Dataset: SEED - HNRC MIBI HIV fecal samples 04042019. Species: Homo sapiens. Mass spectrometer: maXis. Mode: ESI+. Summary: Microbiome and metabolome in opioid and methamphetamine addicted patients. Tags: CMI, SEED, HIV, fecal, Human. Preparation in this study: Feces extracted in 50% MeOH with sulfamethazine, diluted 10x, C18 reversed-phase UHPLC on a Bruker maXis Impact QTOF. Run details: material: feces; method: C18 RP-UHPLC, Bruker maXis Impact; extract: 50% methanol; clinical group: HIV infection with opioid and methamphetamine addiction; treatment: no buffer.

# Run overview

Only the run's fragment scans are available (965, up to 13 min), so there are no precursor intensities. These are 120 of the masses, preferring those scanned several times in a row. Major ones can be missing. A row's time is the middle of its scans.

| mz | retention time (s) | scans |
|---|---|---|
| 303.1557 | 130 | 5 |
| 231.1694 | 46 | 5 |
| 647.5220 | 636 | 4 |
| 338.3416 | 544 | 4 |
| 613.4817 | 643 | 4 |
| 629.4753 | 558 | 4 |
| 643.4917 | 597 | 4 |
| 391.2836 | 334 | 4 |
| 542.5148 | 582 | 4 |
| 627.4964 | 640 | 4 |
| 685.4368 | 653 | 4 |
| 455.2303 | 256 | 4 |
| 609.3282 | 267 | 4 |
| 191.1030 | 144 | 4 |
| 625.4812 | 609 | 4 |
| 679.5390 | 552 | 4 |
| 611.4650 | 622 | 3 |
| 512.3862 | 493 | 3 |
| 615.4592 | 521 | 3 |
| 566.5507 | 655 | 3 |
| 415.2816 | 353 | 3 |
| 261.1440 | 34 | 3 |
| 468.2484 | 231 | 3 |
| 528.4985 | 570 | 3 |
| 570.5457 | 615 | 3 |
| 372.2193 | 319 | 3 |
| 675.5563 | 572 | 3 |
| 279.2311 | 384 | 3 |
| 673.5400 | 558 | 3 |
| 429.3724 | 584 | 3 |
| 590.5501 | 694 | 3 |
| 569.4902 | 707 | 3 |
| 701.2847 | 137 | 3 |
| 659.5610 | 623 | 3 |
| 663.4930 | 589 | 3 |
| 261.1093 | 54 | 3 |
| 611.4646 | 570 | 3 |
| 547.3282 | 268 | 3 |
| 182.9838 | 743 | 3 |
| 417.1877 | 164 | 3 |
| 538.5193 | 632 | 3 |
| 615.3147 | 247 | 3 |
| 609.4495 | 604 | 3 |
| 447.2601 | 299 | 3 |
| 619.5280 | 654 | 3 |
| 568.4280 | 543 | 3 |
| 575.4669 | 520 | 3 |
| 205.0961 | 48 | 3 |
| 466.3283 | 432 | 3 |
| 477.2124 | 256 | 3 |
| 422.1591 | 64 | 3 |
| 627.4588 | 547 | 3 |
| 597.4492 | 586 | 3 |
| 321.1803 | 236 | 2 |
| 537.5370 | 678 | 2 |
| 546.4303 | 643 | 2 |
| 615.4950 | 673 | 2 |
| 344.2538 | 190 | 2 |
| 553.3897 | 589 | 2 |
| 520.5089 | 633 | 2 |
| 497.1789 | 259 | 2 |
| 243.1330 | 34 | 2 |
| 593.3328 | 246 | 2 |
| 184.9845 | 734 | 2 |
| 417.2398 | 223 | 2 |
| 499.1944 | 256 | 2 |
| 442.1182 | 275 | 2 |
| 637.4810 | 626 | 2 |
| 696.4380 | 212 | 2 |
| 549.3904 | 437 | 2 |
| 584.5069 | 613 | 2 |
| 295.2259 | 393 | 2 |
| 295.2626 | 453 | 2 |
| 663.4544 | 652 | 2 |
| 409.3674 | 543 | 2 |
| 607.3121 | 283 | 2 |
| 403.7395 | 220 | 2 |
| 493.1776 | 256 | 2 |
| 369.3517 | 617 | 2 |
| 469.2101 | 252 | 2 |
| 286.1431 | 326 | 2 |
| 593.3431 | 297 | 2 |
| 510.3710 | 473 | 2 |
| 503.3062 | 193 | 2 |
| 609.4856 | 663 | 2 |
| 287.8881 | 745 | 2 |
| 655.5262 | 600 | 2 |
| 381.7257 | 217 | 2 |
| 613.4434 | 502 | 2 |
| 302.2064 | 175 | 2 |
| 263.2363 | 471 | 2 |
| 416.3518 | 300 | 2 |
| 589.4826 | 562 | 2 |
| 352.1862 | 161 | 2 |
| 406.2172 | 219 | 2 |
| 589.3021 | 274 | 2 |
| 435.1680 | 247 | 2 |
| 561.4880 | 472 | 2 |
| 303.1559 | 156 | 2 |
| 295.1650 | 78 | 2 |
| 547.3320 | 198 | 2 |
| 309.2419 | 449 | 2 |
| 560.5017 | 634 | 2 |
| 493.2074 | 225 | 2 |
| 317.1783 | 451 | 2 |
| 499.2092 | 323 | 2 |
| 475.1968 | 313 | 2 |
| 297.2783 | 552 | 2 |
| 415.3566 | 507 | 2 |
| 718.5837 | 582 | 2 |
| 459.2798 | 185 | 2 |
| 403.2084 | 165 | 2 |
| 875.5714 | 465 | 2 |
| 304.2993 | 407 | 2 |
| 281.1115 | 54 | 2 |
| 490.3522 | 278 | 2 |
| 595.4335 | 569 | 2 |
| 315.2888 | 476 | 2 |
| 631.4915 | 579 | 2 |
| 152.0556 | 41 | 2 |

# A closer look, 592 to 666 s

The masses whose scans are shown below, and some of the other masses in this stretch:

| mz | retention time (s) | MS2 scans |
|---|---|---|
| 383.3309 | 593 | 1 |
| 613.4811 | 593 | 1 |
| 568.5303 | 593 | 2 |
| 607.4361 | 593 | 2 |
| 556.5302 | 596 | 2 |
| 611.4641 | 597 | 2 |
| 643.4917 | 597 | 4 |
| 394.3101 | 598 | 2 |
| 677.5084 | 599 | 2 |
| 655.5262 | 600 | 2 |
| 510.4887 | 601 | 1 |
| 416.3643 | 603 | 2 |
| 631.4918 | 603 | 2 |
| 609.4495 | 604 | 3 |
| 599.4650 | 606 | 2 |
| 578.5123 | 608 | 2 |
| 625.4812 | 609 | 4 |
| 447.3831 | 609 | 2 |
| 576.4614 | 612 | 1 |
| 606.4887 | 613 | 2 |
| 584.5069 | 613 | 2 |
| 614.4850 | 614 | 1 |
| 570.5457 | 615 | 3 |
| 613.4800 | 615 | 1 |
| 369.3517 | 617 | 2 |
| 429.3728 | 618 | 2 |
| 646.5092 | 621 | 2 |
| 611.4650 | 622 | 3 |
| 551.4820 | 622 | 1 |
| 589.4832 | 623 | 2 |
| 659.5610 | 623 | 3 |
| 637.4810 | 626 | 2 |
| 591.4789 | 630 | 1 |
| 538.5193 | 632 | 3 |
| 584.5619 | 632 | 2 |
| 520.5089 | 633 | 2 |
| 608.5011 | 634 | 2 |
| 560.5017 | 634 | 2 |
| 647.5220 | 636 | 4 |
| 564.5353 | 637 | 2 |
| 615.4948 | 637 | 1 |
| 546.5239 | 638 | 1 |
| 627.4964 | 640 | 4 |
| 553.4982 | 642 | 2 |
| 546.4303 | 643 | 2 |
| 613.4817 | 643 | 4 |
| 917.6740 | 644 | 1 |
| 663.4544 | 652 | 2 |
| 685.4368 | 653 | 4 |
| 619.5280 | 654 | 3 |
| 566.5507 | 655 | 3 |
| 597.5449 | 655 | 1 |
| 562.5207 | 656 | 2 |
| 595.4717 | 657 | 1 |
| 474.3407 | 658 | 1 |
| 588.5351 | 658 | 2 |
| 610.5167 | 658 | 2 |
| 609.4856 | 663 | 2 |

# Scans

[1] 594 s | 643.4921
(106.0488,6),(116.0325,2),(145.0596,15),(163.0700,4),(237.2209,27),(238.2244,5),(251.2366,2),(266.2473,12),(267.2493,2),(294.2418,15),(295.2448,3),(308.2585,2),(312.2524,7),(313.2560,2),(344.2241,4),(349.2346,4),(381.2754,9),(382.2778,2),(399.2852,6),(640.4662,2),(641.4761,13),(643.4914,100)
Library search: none. No confident formula. Fragments with one fitting formula: 145.0596 C5H9N2O3+, 116.0325 C4H6NO3+, 106.0488 C3H8NO3+.

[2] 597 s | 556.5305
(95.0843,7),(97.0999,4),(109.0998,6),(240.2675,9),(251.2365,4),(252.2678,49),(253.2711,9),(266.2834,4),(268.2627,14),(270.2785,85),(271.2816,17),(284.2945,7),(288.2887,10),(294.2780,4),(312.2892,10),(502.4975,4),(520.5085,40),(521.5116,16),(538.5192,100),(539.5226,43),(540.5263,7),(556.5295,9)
Composition C34H70NO4+; not identified further. This scan alone may not settle the call.

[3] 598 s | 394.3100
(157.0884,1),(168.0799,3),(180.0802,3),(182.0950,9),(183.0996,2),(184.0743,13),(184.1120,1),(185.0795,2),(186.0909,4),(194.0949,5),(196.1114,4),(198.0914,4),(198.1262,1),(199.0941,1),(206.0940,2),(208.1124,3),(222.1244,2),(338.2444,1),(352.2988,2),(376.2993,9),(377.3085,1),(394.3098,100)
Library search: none. No confident formula. Neutral losses: C2H2O to 352.2988.

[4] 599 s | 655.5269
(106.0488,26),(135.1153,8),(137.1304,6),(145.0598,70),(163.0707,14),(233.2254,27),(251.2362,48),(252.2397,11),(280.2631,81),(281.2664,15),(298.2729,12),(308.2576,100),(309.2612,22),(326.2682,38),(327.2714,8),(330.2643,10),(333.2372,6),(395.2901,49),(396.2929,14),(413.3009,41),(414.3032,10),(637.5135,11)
Likely formula C37H70N2O7 ([M+H]+, ion C37H71N2O7+).

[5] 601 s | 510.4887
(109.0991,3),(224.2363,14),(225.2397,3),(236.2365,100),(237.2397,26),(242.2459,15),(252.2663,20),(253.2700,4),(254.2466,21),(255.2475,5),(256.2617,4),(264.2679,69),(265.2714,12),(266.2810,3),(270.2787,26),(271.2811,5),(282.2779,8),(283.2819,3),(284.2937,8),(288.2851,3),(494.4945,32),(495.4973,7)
ceramide; Cer 32:1;O2; C32H63NO3; [M+H]+.
Assigned peaks:
  224.2363 C15H30N+
  236.2365 C16H30N+
  242.2459 C15H32NO+
  252.2663 C17H34N+
  254.2466 C16H32NO+
  256.2617 C16H34NO+
  282.2779 C18H36NO+
  284.2937 C18H38NO+

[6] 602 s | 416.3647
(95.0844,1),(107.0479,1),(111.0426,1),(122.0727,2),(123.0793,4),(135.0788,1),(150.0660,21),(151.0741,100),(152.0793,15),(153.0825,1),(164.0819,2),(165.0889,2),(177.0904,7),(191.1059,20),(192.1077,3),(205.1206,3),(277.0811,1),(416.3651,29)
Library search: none. Candidate ion formulas, none certain: C24H51NO2P+, score 0.13.

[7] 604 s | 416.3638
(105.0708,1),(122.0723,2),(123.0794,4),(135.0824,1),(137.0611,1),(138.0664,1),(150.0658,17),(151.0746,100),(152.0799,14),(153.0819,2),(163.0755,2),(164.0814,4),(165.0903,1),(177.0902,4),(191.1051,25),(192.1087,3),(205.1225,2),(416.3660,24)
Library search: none. Candidate ion formulas, none certain: C24H51NO2P+, score 0.10.

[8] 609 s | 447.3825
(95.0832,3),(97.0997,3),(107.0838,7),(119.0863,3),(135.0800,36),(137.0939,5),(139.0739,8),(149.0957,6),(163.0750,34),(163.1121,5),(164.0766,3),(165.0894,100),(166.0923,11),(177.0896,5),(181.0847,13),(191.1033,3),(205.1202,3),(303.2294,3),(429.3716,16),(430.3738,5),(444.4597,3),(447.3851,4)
Likely formula C29H50O3 ([M+H]+, ion C29H51O3+). (p = 0.86). Likely class: Prenol lipids.
Assigned peaks:
  107.0838 C8H11+
  135.0800 C9H11O+
  137.0939 C9H13O+
  139.0739 C8H11O2+
  149.0957 C10H13O+
  165.0894 C10H13O2+
  177.0896 C11H13O2+
  181.0847 C10H13O3+
Candidates for C29H50O3 [M+H]+, with the chance of each:
  Tocopherylquinone, CC1=C(C)C(=O)C(CCC(C)(O)CCCC(C)CCCC(C)CCCC(C)C)=C(C)C1=O: 0.50
  CC1=C(C)C(=O)C2(CCC(C)CCCC(C)CCCC(C)CCCC(C)C)OC2(C)C1=O: 0.06
  CC1=C(C)C2=C(CCC(C)(CCCC(C)CCCC(C)CCCC(C)C)O2)C(C)(O)C1=O: 0.06
  Cc1c(O)c(C)c2c(c1CO)OC(C)(CCCC(C)CCCC(C)CCCC(C)C)CC2: 0.05
  CC1=C(C)C(C)(O)C(=O)C2=C1OC(C)(CCCC(C)CCCC(C)CCCC(C)C)CC2: 0.04
  something else: 0.29

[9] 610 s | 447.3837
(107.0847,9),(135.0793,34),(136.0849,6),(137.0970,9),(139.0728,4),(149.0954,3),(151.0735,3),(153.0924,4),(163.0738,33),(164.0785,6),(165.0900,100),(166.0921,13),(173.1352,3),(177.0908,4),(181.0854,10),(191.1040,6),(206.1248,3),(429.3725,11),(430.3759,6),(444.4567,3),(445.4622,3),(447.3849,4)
Likely formula C29H50O3 ([M+H]+, ion C29H51O3+). (p = 0.85). Likely class: Prenol lipids.
Assigned peaks:
  107.0847 C8H11+
  135.0793 C9H11O+
  163.0738 C10H11O2+
  165.0900 C10H13O2+
  181.0854 C10H13O3+
  191.1040 C12H15O2+
Candidates for C29H50O3 [M+H]+, with the chance of each:
  Tocopherylquinone, CC1=C(C)C(=O)C(CCC(C)(O)CCCC(C)CCCC(C)CCCC(C)C)=C(C)C1=O: 0.50
  CC1=C(C)C(=O)C2(CCC(C)CCCC(C)CCCC(C)CCCC(C)C)OC2(C)C1=O: 0.06
  CC1=C(C)C2=C(CCC(C)(CCCC(C)CCCC(C)CCCC(C)C)O2)C(C)(O)C1=O: 0.06
  Cc1c(O)c(C)c2c(c1CO)OC(C)(CCCC(C)CCCC(C)CCCC(C)C)CC2: 0.05
  CC1=C(C)C(C)(O)C(=O)C2=C1OC(C)(CCCC(C)CCCC(C)CCCC(C)C)CC2: 0.04
  something else: 0.29

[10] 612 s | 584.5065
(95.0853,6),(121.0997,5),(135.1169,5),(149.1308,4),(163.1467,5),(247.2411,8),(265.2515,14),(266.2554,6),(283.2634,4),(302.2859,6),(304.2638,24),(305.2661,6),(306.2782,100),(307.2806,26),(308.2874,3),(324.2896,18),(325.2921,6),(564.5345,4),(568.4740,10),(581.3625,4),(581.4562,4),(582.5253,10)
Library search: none. No confident formula. Fragments with one fitting formula: 121.0997 C9H13+, 95.0853 C7H11+.

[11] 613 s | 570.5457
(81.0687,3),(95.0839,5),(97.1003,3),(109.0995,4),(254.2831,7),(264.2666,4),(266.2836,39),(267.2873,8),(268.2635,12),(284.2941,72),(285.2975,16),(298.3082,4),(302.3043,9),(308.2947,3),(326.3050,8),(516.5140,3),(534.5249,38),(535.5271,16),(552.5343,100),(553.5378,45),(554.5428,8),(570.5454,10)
Composition C35H72NO4+; not identified further. This scan alone may not settle the call.

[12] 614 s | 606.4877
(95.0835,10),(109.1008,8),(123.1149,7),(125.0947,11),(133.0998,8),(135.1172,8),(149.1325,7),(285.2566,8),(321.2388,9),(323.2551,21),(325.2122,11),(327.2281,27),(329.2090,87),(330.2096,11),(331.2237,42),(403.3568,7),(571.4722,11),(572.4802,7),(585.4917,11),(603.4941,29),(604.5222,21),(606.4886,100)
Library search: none. No confident formula. Fragments with one fitting formula: 133.0998 C10H13+, 123.1149 C9H15+, 109.1008 C8H13+.

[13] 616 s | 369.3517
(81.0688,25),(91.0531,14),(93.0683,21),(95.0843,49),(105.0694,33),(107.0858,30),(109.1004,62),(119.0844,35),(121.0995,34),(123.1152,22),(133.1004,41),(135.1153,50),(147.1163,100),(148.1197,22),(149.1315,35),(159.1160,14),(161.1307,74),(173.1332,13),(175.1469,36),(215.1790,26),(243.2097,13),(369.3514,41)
Composition C27H45+; not identified further. Possibly formed in the source. (p = 1.00).
Assigned peaks:
  81.0688 C6H9+
  91.0531 C7H7+
  93.0683 C7H9+
  95.0843 C7H11+
  105.0694 C8H9+
  109.1004 C8H13+
  119.0844 C9H11+
  121.0995 C9H13+
  123.1152 C9H15+
  133.1004 C10H13+
  135.1153 C10H15+
  147.1163 C11H15+
  149.1315 C11H17+
  159.1160 C12H15+
  161.1307 C12H17+
  175.1469 C13H19+
  243.2097 C18H27+
  369.3514 precursor

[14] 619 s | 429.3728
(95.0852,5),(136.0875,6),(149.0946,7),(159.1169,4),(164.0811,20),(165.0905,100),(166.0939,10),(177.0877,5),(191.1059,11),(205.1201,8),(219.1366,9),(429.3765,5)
Likely formula C29H48O2 ([M+H]+, ion C29H49O2+). (p = 0.72). Likely class: Prenol lipids.
Assigned peaks:
  95.0852 C7H11+
  149.0946 C10H13O+
  164.0811 C10H12O2+•
  165.0905 C10H13O2+
  191.1059 C12H15O2+
  205.1201 C13H17O2+
  219.1366 C14H19O2+

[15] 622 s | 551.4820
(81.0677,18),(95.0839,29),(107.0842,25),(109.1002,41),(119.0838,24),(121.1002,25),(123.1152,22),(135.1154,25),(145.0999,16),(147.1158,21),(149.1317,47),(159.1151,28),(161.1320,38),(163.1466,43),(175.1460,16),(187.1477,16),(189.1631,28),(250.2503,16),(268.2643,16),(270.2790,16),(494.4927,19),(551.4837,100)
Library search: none. Candidate ion formulas, none certain: C38H63O2+, score 0.80. Under C38H63O2+: fragments: 189.1631 C14H21+, 175.1460 C13H19+, 163.1466 C12H19+, 161.1320 C12H17+, 159.1151 C12H15+, 149.1317 C11H17+, 147.1158 C11H15+, 145.0999 C11H13+, 135.1154 C10H15+, 123.1152 C9H15+, 121.1002 C9H13+, 119.0838 C9H11+, 109.1002 C8H13+, 107.0842 C8H11+, 95.0839 C7H11+.

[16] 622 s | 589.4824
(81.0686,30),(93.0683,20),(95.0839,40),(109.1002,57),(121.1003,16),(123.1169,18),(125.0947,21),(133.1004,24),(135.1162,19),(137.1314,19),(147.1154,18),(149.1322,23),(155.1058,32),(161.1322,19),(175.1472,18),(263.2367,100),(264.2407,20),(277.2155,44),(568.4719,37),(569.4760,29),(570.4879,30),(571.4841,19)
Ion formula probably C37H65O5+. Another ion of the same compound would help confirm this. (p = 0.73).
Assigned peaks:
  81.0686 C6H9+
  93.0683 C7H9+
  95.0839 C7H11+
  109.1002 C8H13+
  121.1003 C9H13+
  125.0947 C8H13O+
  133.1004 C10H13+
  135.1162 C10H15+
  137.1314 C10H17+
  147.1154 C11H15+
  155.1058 C9H15O2+
  175.1472 C13H19+
  277.2155 C18H29O2+

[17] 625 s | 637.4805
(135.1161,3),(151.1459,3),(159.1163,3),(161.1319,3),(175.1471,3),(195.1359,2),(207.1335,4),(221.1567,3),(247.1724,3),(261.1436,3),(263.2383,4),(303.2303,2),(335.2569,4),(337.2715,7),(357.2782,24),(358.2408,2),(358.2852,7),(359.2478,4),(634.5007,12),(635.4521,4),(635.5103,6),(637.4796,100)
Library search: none. No confident formula. Fragments with one fitting formula: 161.1319 C12H17+, 159.1163 C12H15+, 151.1459 C11H19+, 135.1161 C10H15+.

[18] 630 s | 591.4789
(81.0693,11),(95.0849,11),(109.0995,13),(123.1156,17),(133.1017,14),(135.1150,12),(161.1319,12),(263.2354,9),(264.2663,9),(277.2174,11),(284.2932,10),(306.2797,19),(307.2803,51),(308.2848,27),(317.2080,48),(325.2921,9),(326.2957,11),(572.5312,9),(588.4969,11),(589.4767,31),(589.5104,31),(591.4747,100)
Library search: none. No confident formula. Fragments with one fitting formula: 161.1319 C12H17+, 135.1150 C10H15+, 123.1156 C9H15+, 109.0995 C8H13+, 95.0849 C7H11+, 81.0693 C6H9+.

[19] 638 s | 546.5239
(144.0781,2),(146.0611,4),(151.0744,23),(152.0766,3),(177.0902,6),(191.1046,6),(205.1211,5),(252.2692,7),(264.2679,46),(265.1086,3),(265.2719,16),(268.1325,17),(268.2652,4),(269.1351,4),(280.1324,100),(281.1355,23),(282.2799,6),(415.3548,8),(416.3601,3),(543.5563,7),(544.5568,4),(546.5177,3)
The fragments point to ceramide: Cer 18:1;O2/18:1, C36H69NO3, [M+H-H2O]+. Double-bond positions are not determined.
Assigned peaks:
  151.0744 C9H11O2+
  177.0902 C11H13O2+
  191.1046 C12H15O2+
  205.1211 C13H17O2+
  546.5177 precursor

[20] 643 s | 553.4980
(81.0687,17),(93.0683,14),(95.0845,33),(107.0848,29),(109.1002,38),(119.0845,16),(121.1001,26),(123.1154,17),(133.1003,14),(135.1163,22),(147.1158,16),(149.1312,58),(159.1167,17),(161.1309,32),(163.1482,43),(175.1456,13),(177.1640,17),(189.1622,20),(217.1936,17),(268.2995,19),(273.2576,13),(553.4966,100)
Ion formula probably C38H65O2+. (p = 0.82).
Assigned peaks:
  81.0687 C6H9+
  93.0683 C7H9+
  95.0845 C7H11+
  107.0848 C8H11+
  109.1002 C8H13+
  119.0845 C9H11+
  121.1001 C9H13+
  123.1154 C9H15+
  133.1003 C10H13+
  135.1163 C10H15+
  147.1158 C11H15+
  149.1312 C11H17+
  161.1309 C12H17+
  175.1456 C13H19+
  189.1622 C14H21+
  217.1936 C16H25+
  553.4966 precursor
Candidates for C38H64O2 [M+H]+, with the chance of each:
  CCCCCC=CCC=CCCCCCCCC(=O)OCC=C(C)CCC=C(C)CCC=C(C)CCC=C(C)C: 0.21
  CCCCCC=CCC=CCCCCCCCC(=O)OC(C=C(C)CCC=C(C)C)CC=C(C)CCC=C(C)C: 0.07
  something else: 0.72

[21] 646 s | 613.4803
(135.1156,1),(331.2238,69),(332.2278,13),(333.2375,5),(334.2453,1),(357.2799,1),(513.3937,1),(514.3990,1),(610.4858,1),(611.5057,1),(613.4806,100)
Ion formula probably C39H65O5+. This scan alone may not settle the call. (p = 0.78).
Assigned peaks:
  331.2238 C21H31O3+
  333.2375 C21H33O3+
  613.4806 precursor

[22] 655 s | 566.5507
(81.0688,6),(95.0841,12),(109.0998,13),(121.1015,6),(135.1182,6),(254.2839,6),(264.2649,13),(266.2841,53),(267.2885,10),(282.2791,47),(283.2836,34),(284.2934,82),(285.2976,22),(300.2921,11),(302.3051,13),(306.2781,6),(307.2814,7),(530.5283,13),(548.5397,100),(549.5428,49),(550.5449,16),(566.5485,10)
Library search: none. No confident formula. Neutral losses: 2 H2O to 530.5283. Fragments with one fitting formula: 109.0998 C8H13+, 95.0841 C7H11+, 81.0688 C6H9+.

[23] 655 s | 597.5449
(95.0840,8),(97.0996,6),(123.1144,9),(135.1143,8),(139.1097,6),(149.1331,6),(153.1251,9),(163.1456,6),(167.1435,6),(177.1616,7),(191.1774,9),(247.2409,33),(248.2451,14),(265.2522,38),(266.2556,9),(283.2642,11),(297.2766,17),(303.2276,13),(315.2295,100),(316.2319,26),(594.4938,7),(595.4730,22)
Ion formula probably C37H73O5+. The call may need more than this one scan.

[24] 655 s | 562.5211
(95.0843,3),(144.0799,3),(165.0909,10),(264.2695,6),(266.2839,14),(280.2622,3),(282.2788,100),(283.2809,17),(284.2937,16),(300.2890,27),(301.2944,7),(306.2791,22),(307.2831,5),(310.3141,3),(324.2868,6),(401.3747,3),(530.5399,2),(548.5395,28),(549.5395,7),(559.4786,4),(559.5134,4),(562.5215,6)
Ion formula probably C36H68NO3+. This scan alone may not settle the call.

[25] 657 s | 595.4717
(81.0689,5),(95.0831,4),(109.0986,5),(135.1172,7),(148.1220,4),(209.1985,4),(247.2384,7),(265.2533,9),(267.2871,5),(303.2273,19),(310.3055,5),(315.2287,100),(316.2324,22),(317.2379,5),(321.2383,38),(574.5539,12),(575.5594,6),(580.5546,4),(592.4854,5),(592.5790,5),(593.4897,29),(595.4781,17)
Ion formula probably C39H63O4+. (p = 0.66).
Assigned peaks:
  81.0689 C6H9+
  247.2384 C18H31+
  315.2287 C21H31O2+
  321.2383 C20H33O3+

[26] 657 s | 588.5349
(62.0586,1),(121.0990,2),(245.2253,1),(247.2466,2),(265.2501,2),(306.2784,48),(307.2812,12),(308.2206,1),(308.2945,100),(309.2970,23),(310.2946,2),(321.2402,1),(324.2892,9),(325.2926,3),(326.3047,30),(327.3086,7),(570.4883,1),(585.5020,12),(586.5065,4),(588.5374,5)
Ion formula probably C36H71NNaO3+. Another ion of the same compound would help confirm this.

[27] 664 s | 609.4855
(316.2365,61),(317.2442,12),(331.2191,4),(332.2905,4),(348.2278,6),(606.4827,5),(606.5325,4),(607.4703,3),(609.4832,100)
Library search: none. Candidate ion formulas, none certain: C40H65O4+, score 0.31.

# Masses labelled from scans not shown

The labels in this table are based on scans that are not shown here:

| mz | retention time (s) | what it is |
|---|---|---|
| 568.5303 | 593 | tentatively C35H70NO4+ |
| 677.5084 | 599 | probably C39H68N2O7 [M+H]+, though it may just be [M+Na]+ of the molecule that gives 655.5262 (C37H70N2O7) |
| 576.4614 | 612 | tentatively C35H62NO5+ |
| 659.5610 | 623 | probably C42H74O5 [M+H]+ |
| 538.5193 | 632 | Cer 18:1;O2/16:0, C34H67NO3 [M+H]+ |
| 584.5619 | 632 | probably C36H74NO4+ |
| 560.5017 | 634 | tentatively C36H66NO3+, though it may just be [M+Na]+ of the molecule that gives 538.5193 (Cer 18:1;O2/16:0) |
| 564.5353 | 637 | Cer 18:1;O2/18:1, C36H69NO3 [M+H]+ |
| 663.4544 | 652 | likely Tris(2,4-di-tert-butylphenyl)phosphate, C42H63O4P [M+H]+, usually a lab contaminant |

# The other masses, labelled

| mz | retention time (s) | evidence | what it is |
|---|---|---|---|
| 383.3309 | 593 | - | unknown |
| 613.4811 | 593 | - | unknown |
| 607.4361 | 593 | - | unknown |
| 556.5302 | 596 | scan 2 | probably C34H70NO4+ |
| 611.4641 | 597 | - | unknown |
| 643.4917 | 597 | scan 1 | unknown |
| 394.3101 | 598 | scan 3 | unknown |
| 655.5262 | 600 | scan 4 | probably C37H70N2O7 [M+H]+ |
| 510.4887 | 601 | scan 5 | Cer 32:1;O2, C32H63NO3 [M+H]+ |
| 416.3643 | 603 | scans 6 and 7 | unknown |
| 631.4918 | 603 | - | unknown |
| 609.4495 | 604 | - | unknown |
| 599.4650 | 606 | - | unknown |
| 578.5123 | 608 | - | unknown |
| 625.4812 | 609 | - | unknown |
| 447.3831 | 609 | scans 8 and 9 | probably C29H50O3 [M+H]+ |
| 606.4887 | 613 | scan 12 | unknown |
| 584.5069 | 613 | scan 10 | unknown |
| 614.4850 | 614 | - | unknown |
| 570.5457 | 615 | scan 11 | probably C35H72NO4+ |
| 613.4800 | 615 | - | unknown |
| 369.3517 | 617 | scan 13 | C27H45+ |
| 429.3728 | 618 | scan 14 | probably C29H48O2 [M+H]+ |
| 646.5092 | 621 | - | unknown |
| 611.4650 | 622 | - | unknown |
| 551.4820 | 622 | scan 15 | unknown |
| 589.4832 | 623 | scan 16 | tentatively C37H65O5+ |
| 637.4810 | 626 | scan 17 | unknown |
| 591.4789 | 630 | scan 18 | unknown |
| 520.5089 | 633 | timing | probably [M+H-H2O]+ of the molecule that gives 538.5193 (Cer 18:1;O2/16:0) |
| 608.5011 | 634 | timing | probably [M+2Na-H]+ of the molecule that gives 564.5353 (Cer 18:1;O2/18:1) |
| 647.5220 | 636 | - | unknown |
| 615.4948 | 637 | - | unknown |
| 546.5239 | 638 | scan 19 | Cer 18:1;O2/18:1, C36H69NO3 [M+H-H2O]+ |
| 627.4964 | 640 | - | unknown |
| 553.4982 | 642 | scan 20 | tentatively C38H65O2+ |
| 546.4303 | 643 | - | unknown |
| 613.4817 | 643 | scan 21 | tentatively C39H65O5+ |
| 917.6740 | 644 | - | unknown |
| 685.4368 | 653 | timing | probably [M+Na]+ of the molecule that gives 663.4544 (likely Tris(2,4-di-tert-butylphenyl)phosphate), usually a lab contaminant |
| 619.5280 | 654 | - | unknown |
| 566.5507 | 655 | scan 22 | unknown |
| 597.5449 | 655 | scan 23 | tentatively C37H73O5+ |
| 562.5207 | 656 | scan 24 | tentatively C36H68NO3+ |
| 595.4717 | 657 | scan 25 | tentatively C39H63O4+ |
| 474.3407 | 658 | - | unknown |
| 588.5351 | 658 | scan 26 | tentatively C36H71NNaO3+ |
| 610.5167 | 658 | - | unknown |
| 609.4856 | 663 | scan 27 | unknown |

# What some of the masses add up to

- At 632 s, 2 masses probably come from one molecule, Cer 18:1;O2/16:0 (C34H67NO3): 538.5193 [M+H]+ and 520.5089 [M+H-H2O]+.
- At 637 s, 2 masses probably come from one molecule, Cer 18:1;O2/18:1 (C36H69NO3): 564.5353 [M+H]+ and 608.5011 [M+2Na-H]+.
- At 652 s, 2 masses probably come from one molecule, likely Tris(2,4-di-tert-butylphenyl)phosphate (C42H63O4P), usually a lab contaminant: 663.4544 [M+H]+ and 685.4368 [M+Na]+.